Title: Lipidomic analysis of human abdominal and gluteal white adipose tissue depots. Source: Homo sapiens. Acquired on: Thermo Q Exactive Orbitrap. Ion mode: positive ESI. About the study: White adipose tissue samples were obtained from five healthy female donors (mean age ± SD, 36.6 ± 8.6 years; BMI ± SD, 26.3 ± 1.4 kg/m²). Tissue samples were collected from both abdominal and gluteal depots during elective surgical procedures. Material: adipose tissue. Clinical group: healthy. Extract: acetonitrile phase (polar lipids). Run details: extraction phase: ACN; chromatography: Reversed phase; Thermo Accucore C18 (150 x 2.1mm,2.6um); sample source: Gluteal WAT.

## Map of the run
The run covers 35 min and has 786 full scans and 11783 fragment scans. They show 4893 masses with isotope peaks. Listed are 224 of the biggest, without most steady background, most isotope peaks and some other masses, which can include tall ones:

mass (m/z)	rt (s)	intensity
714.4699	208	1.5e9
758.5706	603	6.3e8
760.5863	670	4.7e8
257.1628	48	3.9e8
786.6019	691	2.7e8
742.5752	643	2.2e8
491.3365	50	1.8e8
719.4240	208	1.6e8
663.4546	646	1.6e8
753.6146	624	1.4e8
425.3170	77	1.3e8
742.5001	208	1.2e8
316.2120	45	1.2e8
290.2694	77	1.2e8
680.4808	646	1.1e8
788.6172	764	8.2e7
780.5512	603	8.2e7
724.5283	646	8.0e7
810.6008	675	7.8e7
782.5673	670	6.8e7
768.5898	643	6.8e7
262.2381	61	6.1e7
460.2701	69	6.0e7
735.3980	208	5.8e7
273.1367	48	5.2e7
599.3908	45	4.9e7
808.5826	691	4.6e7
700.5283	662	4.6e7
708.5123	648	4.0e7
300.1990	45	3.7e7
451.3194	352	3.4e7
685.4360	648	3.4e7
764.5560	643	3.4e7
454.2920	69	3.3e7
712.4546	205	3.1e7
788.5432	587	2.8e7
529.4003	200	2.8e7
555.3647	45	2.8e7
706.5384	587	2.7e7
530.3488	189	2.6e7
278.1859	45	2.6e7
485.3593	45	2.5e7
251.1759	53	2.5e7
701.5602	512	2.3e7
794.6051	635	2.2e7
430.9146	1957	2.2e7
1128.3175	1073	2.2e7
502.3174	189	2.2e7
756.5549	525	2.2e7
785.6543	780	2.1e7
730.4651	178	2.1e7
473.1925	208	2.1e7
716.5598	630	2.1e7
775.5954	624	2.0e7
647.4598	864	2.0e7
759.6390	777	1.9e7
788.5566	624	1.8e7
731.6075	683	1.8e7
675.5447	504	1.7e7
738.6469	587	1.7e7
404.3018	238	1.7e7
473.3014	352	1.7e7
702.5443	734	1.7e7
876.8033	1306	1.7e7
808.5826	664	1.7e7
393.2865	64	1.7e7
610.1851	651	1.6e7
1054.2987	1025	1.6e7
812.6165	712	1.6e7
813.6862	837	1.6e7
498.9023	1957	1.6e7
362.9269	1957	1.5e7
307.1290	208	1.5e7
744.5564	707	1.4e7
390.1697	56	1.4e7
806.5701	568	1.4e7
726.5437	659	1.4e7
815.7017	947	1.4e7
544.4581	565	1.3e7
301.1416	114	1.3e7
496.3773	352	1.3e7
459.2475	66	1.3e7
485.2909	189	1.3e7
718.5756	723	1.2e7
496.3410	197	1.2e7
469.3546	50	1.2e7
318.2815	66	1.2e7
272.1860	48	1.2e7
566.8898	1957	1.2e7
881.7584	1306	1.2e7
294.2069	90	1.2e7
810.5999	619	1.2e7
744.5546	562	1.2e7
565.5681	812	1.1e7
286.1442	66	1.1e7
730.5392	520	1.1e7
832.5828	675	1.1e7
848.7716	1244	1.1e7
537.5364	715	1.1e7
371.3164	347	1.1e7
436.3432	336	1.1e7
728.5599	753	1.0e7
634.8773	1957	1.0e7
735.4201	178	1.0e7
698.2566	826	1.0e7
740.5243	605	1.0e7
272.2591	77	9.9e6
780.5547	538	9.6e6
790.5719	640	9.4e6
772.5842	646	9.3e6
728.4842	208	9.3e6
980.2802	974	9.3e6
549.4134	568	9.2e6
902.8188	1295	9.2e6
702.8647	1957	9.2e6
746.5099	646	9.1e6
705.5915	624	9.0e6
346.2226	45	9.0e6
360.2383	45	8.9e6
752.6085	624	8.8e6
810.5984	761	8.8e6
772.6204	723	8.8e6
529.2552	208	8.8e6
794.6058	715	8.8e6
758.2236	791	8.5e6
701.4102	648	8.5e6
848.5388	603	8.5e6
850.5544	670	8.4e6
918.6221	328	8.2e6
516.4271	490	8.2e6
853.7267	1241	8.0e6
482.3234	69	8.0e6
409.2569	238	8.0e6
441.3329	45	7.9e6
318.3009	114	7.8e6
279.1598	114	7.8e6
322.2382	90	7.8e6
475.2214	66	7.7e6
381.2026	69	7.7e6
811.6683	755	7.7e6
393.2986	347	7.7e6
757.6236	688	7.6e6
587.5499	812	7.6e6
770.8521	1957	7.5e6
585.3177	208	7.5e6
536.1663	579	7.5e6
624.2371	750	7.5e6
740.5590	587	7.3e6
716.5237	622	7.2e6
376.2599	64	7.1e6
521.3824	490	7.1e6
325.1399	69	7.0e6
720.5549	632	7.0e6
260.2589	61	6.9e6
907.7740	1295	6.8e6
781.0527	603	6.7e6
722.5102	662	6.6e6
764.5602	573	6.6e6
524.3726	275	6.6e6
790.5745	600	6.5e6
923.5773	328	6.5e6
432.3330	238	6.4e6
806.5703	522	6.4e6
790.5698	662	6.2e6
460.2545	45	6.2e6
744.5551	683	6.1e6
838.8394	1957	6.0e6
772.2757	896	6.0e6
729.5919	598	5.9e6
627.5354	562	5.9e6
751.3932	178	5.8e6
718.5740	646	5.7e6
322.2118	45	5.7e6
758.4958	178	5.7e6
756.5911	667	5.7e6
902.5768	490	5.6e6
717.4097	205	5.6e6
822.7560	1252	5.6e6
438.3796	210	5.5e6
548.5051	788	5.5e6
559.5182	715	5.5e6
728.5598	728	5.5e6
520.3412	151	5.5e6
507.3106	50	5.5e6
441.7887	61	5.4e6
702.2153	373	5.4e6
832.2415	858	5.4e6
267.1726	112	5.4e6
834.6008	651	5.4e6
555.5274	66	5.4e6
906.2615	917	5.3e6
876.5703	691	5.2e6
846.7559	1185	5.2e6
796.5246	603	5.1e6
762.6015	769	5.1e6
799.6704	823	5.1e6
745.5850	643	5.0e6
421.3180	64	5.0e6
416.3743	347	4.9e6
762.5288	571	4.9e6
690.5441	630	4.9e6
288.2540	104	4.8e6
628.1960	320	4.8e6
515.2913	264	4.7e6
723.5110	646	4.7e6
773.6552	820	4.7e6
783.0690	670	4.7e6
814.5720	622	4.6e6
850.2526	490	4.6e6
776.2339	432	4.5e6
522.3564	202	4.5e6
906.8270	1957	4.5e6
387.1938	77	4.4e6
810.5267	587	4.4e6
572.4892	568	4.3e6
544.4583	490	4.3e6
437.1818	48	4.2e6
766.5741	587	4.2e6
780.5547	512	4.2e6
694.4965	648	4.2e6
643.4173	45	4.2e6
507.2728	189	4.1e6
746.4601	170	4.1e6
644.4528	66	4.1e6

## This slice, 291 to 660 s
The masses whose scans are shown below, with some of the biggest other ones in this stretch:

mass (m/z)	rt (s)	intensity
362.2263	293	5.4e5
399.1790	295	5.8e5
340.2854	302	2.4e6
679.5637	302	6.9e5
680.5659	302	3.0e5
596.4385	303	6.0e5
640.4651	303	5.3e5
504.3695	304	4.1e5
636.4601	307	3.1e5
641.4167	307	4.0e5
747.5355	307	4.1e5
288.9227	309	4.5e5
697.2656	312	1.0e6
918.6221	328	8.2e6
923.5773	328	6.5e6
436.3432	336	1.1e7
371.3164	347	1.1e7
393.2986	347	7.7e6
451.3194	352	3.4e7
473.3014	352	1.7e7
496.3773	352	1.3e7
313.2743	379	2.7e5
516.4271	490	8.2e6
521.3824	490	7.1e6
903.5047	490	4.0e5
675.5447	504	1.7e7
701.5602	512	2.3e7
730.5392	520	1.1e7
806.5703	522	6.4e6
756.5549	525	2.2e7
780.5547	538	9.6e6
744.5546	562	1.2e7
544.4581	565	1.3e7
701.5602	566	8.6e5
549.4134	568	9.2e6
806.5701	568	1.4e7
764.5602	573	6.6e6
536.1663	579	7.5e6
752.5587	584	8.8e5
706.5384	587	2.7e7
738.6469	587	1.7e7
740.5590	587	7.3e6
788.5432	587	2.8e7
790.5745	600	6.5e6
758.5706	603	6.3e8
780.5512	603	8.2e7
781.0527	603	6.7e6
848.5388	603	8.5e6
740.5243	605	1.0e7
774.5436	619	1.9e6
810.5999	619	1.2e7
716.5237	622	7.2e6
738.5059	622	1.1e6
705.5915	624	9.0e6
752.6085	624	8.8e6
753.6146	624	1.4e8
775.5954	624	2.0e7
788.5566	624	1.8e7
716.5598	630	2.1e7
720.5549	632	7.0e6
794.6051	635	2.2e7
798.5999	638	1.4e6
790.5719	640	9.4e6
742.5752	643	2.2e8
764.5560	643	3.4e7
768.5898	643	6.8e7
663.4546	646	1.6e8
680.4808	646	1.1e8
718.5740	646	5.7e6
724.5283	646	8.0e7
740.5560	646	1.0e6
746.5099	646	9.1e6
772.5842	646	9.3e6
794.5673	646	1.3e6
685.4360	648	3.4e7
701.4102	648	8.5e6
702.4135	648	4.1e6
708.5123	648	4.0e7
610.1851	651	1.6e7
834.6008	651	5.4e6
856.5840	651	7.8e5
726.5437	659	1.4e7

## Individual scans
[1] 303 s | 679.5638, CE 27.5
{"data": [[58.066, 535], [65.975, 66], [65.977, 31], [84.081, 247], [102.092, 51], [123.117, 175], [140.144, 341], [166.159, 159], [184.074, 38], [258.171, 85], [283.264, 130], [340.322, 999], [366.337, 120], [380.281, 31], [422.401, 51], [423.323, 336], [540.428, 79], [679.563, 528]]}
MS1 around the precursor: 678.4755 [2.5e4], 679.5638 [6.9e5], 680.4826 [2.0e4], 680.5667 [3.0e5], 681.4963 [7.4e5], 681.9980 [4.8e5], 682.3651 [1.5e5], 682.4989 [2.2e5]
Ion C40H75N2O6+, likely [M+H]+ of C40H74N2O6; structure open.
Peak assignments:
58.066 C3H8N+
84.081 C5H10N+
102.092 C5H12NO+
123.117 C9H15+
140.144 C9H18N+
166.159 C11H20N+
258.171 C13H24NO4+
283.264 C18H35O2+
340.322 C21H42NO2+
366.337 C23H44NO2+
422.401 C27H52NO2+
423.323 C24H43N2O4+
540.428 C31H58NO6+
679.563 precursor

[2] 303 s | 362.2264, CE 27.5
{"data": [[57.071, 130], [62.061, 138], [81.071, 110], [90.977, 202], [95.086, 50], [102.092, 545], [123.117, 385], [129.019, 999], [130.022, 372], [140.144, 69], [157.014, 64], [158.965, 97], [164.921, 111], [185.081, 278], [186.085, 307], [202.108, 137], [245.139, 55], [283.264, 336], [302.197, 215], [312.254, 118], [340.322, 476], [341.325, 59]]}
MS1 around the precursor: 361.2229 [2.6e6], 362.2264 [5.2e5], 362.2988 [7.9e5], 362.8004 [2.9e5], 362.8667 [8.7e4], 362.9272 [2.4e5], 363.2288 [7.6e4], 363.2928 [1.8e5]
Composition C18H33O7+; not identified further. The selected precursor is its M+1 isotope peak. The spectrum may be mixed.

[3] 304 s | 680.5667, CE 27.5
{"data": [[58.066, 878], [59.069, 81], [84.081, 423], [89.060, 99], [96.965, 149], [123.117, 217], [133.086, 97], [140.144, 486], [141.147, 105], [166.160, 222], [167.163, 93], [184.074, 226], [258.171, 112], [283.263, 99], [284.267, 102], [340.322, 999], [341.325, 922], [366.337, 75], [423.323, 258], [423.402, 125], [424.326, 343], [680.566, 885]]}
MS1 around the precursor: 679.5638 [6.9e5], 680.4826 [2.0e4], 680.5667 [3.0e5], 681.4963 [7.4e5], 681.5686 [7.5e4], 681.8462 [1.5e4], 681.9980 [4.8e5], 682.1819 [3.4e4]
Tentative composition C40H75N2O6+. The selected precursor is its M+1 isotope peak.

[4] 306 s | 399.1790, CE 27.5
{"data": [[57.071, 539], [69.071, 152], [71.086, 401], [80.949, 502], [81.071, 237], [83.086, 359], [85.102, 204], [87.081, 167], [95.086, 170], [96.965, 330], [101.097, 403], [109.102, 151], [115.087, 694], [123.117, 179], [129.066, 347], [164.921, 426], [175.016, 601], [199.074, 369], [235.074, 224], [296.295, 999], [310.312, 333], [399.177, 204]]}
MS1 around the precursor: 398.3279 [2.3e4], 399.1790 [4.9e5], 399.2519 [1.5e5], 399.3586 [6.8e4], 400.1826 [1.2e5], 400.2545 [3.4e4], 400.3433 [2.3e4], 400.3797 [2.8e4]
Composition C18H32KO7+; not identified further. Class: Carboxylic acids and derivatives. This ion alone may not settle the call.
Peak assignments:
57.071 C4H9+
69.071 C5H9+
71.086 C5H11+
81.071 C6H9+
83.086 C6H11+
85.102 C6H13+
87.081 C5H11O+
95.086 C7H11+
101.097 C6H13O+
109.102 C8H13+
123.117 C9H15+
175.016 C8H8KO2+
199.074 C8H16KO3+
235.074 C11H16KO3+
399.177 precursor

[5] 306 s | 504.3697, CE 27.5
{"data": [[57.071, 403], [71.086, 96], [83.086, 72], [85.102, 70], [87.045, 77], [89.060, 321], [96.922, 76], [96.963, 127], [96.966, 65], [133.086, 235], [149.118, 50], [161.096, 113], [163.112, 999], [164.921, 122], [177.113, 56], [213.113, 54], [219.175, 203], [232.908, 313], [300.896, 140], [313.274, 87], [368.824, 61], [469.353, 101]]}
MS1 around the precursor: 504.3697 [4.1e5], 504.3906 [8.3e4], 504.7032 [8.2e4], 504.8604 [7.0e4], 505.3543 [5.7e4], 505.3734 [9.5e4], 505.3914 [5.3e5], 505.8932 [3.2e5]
Low-mass fragments fit 163.112 C11H15O+, 161.096 C11H13O+, 149.118 C7H17O3+, 133.086 C6H13O3+, 89.060 C4H9O2+, 87.045 C4H7O2+, 85.102 C6H13+, 83.086 C6H11+, 71.086 C5H11+.

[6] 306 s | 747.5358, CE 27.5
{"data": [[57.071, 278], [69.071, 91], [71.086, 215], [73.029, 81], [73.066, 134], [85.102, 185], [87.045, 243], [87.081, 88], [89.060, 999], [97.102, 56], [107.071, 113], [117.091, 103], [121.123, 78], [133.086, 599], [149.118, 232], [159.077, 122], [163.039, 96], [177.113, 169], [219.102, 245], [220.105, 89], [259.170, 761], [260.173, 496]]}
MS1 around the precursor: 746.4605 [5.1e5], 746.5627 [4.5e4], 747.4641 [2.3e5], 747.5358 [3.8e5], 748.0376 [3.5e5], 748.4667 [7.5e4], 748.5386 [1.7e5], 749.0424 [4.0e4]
Low-mass fragments fit 159.077 C6H11N2O3+, 149.118 C7H17O3+, 133.086 C6H13O3+, 117.091 C6H13O2+, 107.071 C4H11O3+, 97.102 C7H13+, 89.060 C4H9O2+, 87.081 C5H11O+, 87.045 C4H7O2+, 85.102 C6H13+, 73.066 C4H9O+, 73.029 C3H5O2+.

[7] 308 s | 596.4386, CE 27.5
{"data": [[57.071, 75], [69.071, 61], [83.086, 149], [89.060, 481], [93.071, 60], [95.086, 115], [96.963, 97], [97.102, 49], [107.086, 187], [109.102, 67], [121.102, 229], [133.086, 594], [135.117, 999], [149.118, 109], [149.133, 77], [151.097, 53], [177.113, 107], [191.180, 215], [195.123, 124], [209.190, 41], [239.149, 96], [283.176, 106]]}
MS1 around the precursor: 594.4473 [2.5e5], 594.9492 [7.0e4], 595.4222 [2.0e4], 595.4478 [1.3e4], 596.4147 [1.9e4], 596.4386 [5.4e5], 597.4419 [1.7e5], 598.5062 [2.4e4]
Tentative composition C30H62NO10+.
Peak assignments:
57.071 C4H9+
69.071 C5H9+
83.086 C6H11+
89.060 C4H9O2+
93.071 C7H9+
95.086 C7H11+
97.102 C7H13+
107.086 C8H11+
109.102 C8H13+
121.102 C9H13+
133.086 C6H13O3+
135.117 C10H15+
149.118 C7H17O3+
149.133 C11H17+
151.097 C6H15O4+
177.113 C8H17O4+
191.180 C14H23+
195.123 C8H19O5+
209.190 C14H25O+
239.149 C10H23O6+
283.176 C12H27O7+

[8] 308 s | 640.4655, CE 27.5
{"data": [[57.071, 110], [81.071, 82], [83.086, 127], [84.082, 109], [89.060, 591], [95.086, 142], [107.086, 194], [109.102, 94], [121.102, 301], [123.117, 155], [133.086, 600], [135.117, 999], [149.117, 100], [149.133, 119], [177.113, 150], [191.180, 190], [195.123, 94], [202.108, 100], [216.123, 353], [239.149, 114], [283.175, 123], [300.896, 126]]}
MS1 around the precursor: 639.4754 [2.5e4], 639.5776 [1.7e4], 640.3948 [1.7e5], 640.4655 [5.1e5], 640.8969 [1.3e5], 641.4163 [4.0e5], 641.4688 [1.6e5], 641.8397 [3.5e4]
Tentative composition C32H66NO11+. This spectrum alone may not be enough to confirm it.
Peak assignments:
57.071 C4H9+
81.071 C6H9+
83.086 C6H11+
89.060 C4H9O2+
95.086 C7H11+
107.086 C8H11+
109.102 C8H13+
121.102 C9H13+
123.117 C9H15+
133.086 C6H13O3+
135.117 C10H15+
149.117 C7H17O3+
149.133 C11H17+
177.113 C8H17O4+
191.180 C14H23+
195.123 C8H19O5+
202.108 C9H16NO4+
216.123 C10H18NO4+
239.149 C10H23O6+

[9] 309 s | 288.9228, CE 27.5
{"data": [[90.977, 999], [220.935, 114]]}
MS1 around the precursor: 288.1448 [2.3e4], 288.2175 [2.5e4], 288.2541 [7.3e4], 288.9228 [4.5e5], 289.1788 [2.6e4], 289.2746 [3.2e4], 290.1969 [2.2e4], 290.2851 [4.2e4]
Likely inorganic or metal-containing ion.

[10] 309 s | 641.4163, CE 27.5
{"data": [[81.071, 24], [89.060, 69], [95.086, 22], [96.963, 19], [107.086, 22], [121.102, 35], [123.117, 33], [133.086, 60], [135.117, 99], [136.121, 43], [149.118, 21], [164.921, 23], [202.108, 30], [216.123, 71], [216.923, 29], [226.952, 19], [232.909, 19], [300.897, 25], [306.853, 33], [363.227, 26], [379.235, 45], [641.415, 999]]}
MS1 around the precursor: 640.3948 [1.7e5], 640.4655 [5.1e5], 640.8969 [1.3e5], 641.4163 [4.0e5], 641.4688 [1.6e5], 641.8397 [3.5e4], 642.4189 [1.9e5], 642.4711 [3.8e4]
Low-mass fragments fit 149.118 C7H17O3+, 135.117 C10H15+, 133.086 C6H13O3+, 123.117 C9H15+, 121.102 C9H13+, 107.086 C8H11+, 95.086 C7H11+, 89.060 C4H9O2+, 81.071 C6H9+.

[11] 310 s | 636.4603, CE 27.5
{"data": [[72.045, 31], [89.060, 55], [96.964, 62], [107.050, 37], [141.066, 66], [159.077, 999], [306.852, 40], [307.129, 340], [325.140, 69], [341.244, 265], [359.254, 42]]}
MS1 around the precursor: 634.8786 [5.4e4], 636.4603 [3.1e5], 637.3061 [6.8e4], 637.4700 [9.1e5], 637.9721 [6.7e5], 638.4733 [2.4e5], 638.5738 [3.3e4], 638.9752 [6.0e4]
Low-mass fragments fit 159.077 C6H11N2O3+, 141.066 C6H9N2O2+, 89.060 C4H9O2+.

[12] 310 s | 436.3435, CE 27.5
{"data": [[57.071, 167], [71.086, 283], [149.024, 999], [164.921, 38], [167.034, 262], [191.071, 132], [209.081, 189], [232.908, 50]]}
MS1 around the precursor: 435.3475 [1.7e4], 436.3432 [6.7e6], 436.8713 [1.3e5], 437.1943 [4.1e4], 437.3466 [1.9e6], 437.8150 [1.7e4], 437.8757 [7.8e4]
Tentatively Diisononyl phthalate, CC(C)CCCCCCOC(=O)c1ccccc1C(=O)OCCCCCCC(C)C or a related isomer (C26H42O4, [M+NH4]+). Class: Benzene and substituted derivatives.
Peak assignments:
57.071 C4H9+
71.086 C5H11+
149.024 C8H5O3+
167.034 C8H7O4+
191.071 C11H11O3+
209.081 C11H13O4+
Ranked candidates for C26H42O4 [M+NH4]+:
Diisononyl phthalate, CC(C)CCCCCCOC(=O)c1ccccc1C(=O)OCCCCCCC(C)C 0.27
3-O-pentadecyl 1-O-propyl benzene-1,3-dicarboxylate, CCCCCCCCCCCCCCCOC(=O)c1cccc(C(=O)OCCC)c1 0.03
Dinonyl phthalate, CCCCCCCCCOC(=O)c1ccccc1C(=O)OCCCCCCCCC 0.03
Octyl decyl phthalate, CCCCCCCCCCOC(=O)c1ccccc1C(=O)OCCCCCCCC 0.03
not listed 0.64

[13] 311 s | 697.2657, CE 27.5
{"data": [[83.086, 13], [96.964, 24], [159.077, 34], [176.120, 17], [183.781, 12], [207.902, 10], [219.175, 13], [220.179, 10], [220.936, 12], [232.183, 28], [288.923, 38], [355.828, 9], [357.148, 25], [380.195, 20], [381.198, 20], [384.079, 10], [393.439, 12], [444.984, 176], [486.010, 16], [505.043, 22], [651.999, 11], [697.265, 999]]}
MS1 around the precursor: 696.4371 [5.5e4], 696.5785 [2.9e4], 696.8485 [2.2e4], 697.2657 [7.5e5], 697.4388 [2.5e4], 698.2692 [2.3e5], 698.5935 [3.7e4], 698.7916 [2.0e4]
Low-mass fragments fit 159.077 C6H11N2O3+, 83.086 C6H11+.

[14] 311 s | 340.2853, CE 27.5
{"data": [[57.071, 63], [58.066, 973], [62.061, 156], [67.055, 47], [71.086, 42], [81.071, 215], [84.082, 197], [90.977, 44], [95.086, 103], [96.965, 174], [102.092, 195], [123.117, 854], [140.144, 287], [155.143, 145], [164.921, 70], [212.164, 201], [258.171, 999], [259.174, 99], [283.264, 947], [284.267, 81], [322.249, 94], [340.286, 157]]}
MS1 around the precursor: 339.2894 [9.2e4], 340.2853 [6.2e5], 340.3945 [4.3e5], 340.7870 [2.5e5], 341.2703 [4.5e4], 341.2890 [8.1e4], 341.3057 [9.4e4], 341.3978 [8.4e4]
Likely multiply charged ion. This ion alone may not settle the call.

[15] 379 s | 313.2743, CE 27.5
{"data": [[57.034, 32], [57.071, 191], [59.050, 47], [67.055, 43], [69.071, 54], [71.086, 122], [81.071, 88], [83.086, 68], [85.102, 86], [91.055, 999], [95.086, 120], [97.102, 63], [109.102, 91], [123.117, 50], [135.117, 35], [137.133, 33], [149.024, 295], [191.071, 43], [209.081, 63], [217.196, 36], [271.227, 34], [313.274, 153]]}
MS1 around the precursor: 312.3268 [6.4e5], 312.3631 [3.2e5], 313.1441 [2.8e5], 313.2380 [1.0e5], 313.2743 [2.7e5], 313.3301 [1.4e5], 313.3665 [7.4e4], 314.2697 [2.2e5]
A weak lead: MG 16:0, C19H38O4, [M+H-H2O]+. The spectrum may be mixed.
Peak assignments:
57.071 C4H9+
59.050 C3H7O+
67.055 C5H7+
69.071 C5H9+
71.086 C5H11+
81.071 C6H9+
83.086 C6H11+
85.102 C6H13+
91.055 C7H7+
95.086 C7H11+
97.102 C7H13+
109.102 C8H13+
123.117 C9H15+
313.274 precursor

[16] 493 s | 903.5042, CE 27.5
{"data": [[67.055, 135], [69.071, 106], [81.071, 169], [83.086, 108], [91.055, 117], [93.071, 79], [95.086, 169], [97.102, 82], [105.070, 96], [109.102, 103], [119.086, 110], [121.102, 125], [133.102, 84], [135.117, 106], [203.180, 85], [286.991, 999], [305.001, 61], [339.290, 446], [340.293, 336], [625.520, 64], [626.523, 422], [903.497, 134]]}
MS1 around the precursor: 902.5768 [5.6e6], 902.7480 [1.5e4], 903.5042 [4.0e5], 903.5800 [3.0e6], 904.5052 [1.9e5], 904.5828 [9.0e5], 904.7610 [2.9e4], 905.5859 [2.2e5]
Low-mass fragments fit 135.117 C10H15+, 133.102 C10H13+, 121.102 C9H13+, 119.086 C9H11+, 109.102 C8H13+, 105.070 C8H9+, 97.102 C7H13+, 95.086 C7H11+, 93.071 C7H9+, 91.055 C7H7+, 83.086 C6H11+, 81.071 C6H9+, 69.071 C5H9+. The spectrum may be mixed.

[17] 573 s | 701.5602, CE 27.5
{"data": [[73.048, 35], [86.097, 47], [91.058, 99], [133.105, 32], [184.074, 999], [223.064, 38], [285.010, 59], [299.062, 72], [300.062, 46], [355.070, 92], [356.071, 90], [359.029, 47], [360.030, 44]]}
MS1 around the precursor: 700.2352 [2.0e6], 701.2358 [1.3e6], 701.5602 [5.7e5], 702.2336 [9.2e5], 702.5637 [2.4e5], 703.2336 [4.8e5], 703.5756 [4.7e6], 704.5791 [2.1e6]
Ion C39H78N2O6P+, likely [M+H]+ of C39H77N2O6P; structure open.
Peak assignments:
86.097 C5H12N+
184.074 C5H15NO4P+

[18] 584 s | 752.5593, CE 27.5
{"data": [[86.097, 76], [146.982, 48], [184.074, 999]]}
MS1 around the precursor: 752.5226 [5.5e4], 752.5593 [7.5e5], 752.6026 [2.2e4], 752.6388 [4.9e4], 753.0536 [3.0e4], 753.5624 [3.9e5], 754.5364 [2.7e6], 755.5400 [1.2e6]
Ion C43H79NO7P+, likely [M+H]+ of C43H78NO7P; structure open.
Peak assignments:
86.097 C5H12N+
184.074 C5H15NO4P+

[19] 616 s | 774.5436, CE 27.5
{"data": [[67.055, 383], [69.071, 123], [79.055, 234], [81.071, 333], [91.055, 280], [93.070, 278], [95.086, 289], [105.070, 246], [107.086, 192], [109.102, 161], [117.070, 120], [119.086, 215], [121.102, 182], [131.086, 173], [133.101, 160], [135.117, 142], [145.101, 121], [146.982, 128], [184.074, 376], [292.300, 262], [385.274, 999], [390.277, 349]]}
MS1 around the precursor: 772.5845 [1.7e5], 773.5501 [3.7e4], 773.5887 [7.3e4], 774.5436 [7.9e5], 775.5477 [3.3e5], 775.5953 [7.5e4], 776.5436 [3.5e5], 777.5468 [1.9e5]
Composition C45H77NO7P+; not identified further. Class: Glycerophospholipids.
Peak assignments:
67.055 C5H7+
69.071 C5H9+
79.055 C6H7+
81.071 C6H9+
91.055 C7H7+
93.070 C7H9+
95.086 C7H11+
105.070 C8H9+
107.086 C8H11+
109.102 C8H13+
117.070 C9H9+
119.086 C9H11+
121.102 C9H13+
131.086 C10H11+
133.101 C10H13+
135.117 C10H15+
145.101 C11H13+
184.074 C5H15NO4P+
292.300 C20H38N+
385.274 C25H37O3+
390.277 C20H41NO4P+

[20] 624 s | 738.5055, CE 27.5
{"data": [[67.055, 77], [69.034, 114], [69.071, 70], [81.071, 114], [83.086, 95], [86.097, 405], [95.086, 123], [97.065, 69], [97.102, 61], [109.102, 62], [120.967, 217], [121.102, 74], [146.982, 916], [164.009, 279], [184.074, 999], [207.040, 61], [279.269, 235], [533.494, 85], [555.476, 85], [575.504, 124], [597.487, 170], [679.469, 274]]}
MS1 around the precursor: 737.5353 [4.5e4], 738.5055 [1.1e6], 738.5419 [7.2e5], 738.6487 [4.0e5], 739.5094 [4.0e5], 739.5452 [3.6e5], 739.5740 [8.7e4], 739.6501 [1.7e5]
Composition C39H74NNaO8P+; not identified further. This ion alone may not settle the call.
Peak assignments:
67.055 C5H7+
69.034 C4H5O+
69.071 C5H9+
81.071 C6H9+
83.086 C6H11+
86.097 C5H12N+
95.086 C7H11+
97.065 C6H9O+
97.102 C7H13+
109.102 C8H13+
121.102 C9H13+
146.982 C2H5NaO4P+
164.009 C2H8NNaO4P+
207.040 C5H13NaO5P+
279.269 C19H35O+
555.476 C35H64NaO3+
597.487 C37H66NaO4+
679.469 C37H69NaO7P+ (loss of C2H5NO)

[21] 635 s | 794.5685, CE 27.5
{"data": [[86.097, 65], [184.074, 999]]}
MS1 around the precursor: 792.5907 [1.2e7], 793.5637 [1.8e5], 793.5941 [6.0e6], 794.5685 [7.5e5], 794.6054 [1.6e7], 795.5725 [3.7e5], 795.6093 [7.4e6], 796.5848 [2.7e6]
Composition C43H82NNaO8P+; not identified further. This ion alone may not settle the call.
Peak assignments:
86.097 C5H12N+

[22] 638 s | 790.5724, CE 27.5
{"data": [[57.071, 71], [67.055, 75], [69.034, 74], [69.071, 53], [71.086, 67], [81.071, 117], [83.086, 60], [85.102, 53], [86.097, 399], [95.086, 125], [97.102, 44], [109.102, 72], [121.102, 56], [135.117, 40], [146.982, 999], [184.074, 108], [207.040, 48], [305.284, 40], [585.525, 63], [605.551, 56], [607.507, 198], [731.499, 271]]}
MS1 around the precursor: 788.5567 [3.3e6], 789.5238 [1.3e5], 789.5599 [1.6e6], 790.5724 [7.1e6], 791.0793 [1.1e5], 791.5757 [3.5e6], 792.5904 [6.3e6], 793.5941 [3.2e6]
Composition C44H82NNaO7P+; not identified further. This ion alone may not settle the call.
Peak assignments:
57.071 C4H9+
67.055 C5H7+
69.034 C4H5O+
69.071 C5H9+
71.086 C5H11+
81.071 C6H9+
83.086 C6H11+
85.102 C6H13+
86.097 C5H12N+
95.086 C7H11+
97.102 C7H13+
109.102 C8H13+
121.102 C9H13+
135.117 C10H15+
146.982 C2H5NaO4P+
207.040 C5H13NaO5P+
305.284 C21H37O+
731.499 C41H73NaO7P+ (loss of C3H9N)

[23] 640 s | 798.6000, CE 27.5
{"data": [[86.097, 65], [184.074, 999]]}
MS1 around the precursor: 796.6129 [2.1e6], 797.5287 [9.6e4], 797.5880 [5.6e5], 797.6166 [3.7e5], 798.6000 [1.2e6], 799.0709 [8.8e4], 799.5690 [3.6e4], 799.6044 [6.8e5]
Composition C45H85NO8P+; not identified further.
Peak assignments:
86.097 C5H12N+
184.074 C5H15NO4P+

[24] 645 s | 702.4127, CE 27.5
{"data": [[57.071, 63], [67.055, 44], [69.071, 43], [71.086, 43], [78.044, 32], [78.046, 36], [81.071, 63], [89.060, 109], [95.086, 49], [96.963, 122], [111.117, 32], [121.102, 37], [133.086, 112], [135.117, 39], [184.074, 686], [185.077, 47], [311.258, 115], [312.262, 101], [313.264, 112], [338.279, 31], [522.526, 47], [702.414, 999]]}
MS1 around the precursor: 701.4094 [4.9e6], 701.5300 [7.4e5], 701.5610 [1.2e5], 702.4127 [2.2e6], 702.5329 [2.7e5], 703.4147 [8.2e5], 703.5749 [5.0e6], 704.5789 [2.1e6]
Precursor ion composition C39H61NO8P+; no structure assigned.
Peak assignments:
57.071 C4H9+
67.055 C5H7+
69.071 C5H9+
71.086 C5H11+
81.071 C6H9+
95.086 C7H11+
111.117 C8H15+
121.102 C9H13+
135.117 C10H15+
184.074 C5H15NO4P+
702.414 precursor

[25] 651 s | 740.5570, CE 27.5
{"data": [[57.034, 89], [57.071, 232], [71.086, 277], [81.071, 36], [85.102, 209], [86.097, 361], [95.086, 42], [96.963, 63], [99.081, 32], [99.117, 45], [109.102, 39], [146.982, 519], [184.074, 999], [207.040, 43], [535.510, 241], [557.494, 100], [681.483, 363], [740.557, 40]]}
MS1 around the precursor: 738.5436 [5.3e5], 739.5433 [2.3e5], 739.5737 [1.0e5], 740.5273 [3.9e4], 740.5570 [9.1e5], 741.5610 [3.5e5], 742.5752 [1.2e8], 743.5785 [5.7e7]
Tentative composition C40H80NNaO7P+.
Peak assignments:
57.034 C3H5O+
57.071 C4H9+
71.086 C5H11+
85.102 C6H13+
86.097 C5H12N+
95.086 C7H11+
99.117 C7H15+
146.982 C2H5NaO4P+
207.040 C5H13NaO5P+
740.557 precursor

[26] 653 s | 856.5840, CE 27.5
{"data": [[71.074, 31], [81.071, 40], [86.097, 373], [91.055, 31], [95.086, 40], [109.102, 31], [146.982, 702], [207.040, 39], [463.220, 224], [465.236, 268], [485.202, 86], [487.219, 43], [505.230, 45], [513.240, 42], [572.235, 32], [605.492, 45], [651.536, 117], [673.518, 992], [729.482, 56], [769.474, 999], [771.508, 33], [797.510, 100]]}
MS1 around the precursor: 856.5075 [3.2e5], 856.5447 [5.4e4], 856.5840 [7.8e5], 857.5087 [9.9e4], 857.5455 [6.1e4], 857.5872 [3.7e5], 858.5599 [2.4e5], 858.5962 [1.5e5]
Composition C48H84NNaO8P+; not identified further. Class: Glycerophospholipids.
Peak assignments:
81.071 C6H9+
86.097 C5H12N+
95.086 C7H11+
146.982 C2H5NaO4P+
513.240 C27H39NaO6P+
797.510 C45H75NaO8P+ (loss of C3H9N)

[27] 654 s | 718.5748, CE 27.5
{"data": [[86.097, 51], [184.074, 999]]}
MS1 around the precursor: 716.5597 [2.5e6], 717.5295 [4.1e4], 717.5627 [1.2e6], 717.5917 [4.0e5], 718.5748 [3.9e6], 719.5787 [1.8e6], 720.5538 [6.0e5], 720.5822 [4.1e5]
[M+H]+ of PC O-32:1, C40H80NO7P (rule-based lipid annotation).
Peak assignments:
86.097 C5H12N+
184.074 C5H15NO4P+

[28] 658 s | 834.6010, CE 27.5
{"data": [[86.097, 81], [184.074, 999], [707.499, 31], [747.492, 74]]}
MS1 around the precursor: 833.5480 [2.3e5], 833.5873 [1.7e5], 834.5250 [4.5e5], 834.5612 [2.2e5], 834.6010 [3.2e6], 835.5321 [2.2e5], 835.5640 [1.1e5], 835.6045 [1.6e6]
[M+H]+ of PC 40:6, C48H84NO8P.
Peak assignments:
86.097 C5H12N+
184.074 C5H15NO4P+

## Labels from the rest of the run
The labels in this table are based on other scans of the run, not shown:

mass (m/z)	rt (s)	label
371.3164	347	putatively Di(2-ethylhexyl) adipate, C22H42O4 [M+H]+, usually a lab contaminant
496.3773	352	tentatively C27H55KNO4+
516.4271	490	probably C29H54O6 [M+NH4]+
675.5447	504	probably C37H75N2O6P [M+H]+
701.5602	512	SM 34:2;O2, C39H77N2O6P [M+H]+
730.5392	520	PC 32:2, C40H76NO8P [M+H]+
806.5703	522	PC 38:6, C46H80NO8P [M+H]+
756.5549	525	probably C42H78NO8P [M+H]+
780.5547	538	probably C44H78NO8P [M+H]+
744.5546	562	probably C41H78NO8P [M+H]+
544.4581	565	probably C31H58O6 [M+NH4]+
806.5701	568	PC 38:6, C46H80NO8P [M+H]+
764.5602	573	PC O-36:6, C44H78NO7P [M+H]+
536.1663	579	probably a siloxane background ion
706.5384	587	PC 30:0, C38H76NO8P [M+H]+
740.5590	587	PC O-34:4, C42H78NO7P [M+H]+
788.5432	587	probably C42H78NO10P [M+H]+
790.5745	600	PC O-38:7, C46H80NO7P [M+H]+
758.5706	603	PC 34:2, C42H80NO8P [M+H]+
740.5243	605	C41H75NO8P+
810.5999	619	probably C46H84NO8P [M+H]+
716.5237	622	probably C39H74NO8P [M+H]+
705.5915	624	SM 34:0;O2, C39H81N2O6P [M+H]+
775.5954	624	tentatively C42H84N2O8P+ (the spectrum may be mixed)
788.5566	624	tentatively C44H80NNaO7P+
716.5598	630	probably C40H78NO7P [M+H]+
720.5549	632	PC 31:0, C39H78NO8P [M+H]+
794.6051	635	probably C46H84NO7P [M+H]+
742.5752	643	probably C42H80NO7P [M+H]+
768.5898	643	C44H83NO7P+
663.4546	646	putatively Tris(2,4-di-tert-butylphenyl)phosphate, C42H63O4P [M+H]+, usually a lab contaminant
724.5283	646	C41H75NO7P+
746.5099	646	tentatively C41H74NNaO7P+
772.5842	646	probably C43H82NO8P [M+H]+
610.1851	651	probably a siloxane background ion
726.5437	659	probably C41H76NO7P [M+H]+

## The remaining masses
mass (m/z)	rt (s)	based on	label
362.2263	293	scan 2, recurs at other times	perhaps an isotope peak of C18H33O7+ (perhaps background, or a peak's tail)
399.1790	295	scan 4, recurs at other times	probably C18H32KO7+ (perhaps background, or a peak's tail)
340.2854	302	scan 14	probably a multiply charged ion
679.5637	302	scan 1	probably C40H74N2O6 [M+H]+
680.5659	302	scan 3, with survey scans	probably an isotope peak of 679.5637
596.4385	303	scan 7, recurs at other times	tentatively C30H62NO10+ (perhaps background, or a peak's tail)
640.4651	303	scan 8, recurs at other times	tentatively C32H66NO11+ (perhaps background, or a peak's tail)
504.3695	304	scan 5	unlabelled
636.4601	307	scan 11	unlabelled
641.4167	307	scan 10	unlabelled
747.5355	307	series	likely a PEG-type polymer or detergent, one of a series with steps of C2H4O
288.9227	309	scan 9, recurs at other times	probably an inorganic or metal-containing ion (perhaps background, or a peak's tail)
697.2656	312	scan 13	unlabelled
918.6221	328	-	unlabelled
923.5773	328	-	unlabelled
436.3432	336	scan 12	tentatively Diisononyl phthalate or an isomer, C26H42O4 [M+NH4]+, usually a lab contaminant
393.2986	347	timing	probably [M+Na]+ of the molecule that gives 371.3164 (putatively Di(2-ethylhexyl) adipate), usually a lab contaminant
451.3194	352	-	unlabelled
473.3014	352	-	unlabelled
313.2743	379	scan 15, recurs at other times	tentatively MG 16:0, C19H38O4 [M+H-H2O]+ (the spectrum may be mixed) (perhaps background, or a peak's tail)
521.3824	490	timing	probably [M+Na]+ of the molecule that gives 516.4271 (C29H54O6)
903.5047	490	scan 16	unlabelled
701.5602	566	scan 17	probably C39H77N2O6P [M+H]+
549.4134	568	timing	probably [M+Na]+ of the molecule that gives 544.4581 (C31H58O6)
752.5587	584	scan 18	probably C43H78NO7P [M+H]+
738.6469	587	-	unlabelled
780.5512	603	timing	probably [M+Na]+ of the molecule that gives 758.5706 (PC 34:2)
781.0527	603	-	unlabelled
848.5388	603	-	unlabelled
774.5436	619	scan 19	C45H77NO7P+
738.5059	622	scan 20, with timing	probably [M+Na]+ of the molecule that gives 716.5237 (C39H74NO8P)
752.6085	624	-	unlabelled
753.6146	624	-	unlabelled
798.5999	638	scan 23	C45H85NO8P+
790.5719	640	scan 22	probably C44H82NNaO7P+
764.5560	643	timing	probably [M+Na]+ of the molecule that gives 742.5752 (C42H80NO7P)
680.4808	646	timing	probably [M+NH4]+ of the molecule that gives 663.4546 (putatively Tris(2,4-di-tert-butylphenyl)phosphate), usually a lab contaminant
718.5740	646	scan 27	PC O-32:1, C40H80NO7P [M+H]+
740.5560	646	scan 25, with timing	probably [M+Na]+ of the molecule that gives 718.5740 (PC O-32:1)
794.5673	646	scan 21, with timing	probably [M+Na]+ of the molecule that gives 772.5842 (C43H82NO8P)
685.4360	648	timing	probably [M+Na]+ of the molecule that gives 663.4546 (putatively Tris(2,4-di-tert-butylphenyl)phosphate), usually a lab contaminant
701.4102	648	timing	probably [M+K]+ of the molecule that gives 663.4546 (putatively Tris(2,4-di-tert-butylphenyl)phosphate), usually a lab contaminant
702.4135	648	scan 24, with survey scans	probably an isotope peak of 701.4102, and not the ion that its scan alone suggests
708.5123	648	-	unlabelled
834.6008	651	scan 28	PC 40:6, C48H84NO8P [M+H]+
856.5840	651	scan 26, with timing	probably [M+Na]+ of the molecule that gives 834.6008 (PC 40:6)

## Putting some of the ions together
- At 347 s, 2 masses probably come from one molecule, putatively Di(2-ethylhexyl) adipate (C22H42O4), usually a lab contaminant: 371.3164 [M+H]+ and 393.2986 [M+Na]+.
- At 490 s, 2 masses probably come from one molecule, C29H54O6: 516.4271 [M+NH4]+ and 521.3824 [M+Na]+.
- At 565 s, 2 masses probably come from one molecule, C31H58O6: 544.4581 [M+NH4]+ and 549.4134 [M+Na]+.
- At 603 s, 2 masses probably come from one molecule, PC 34:2 (C42H80NO8P): 758.5706 [M+H]+ and 780.5512 [M+Na]+.
- At 622 s, 2 masses probably come from one molecule, C39H74NO8P: 716.5237 [M+H]+ and 738.5059 [M+Na]+.
- At 643 s, 2 masses probably come from one molecule, C42H80NO7P: 742.5752 [M+H]+ and 764.5560 [M+Na]+.
- At 646 s, 2 masses probably come from one molecule, PC O-32:1 (C40H80NO7P): 718.5740 [M+H]+ and 740.5560 [M+Na]+.
- At 646 s, 4 masses probably come from one molecule, putatively Tris(2,4-di-tert-butylphenyl)phosphate (C42H63O4P), usually a lab contaminant: 663.4546 [M+H]+, 685.4360 [M+Na]+, 680.4808 [M+NH4]+ and 701.4102 [M+K]+.
- At 646 s, 2 masses probably come from one molecule, C43H82NO8P: 772.5842 [M+H]+ and 794.5673 [M+Na]+.
- At 651 s, 2 masses probably come from one molecule, PC 40:6 (C48H84NO8P): 834.6008 [M+H]+ and 856.5840 [M+Na]+.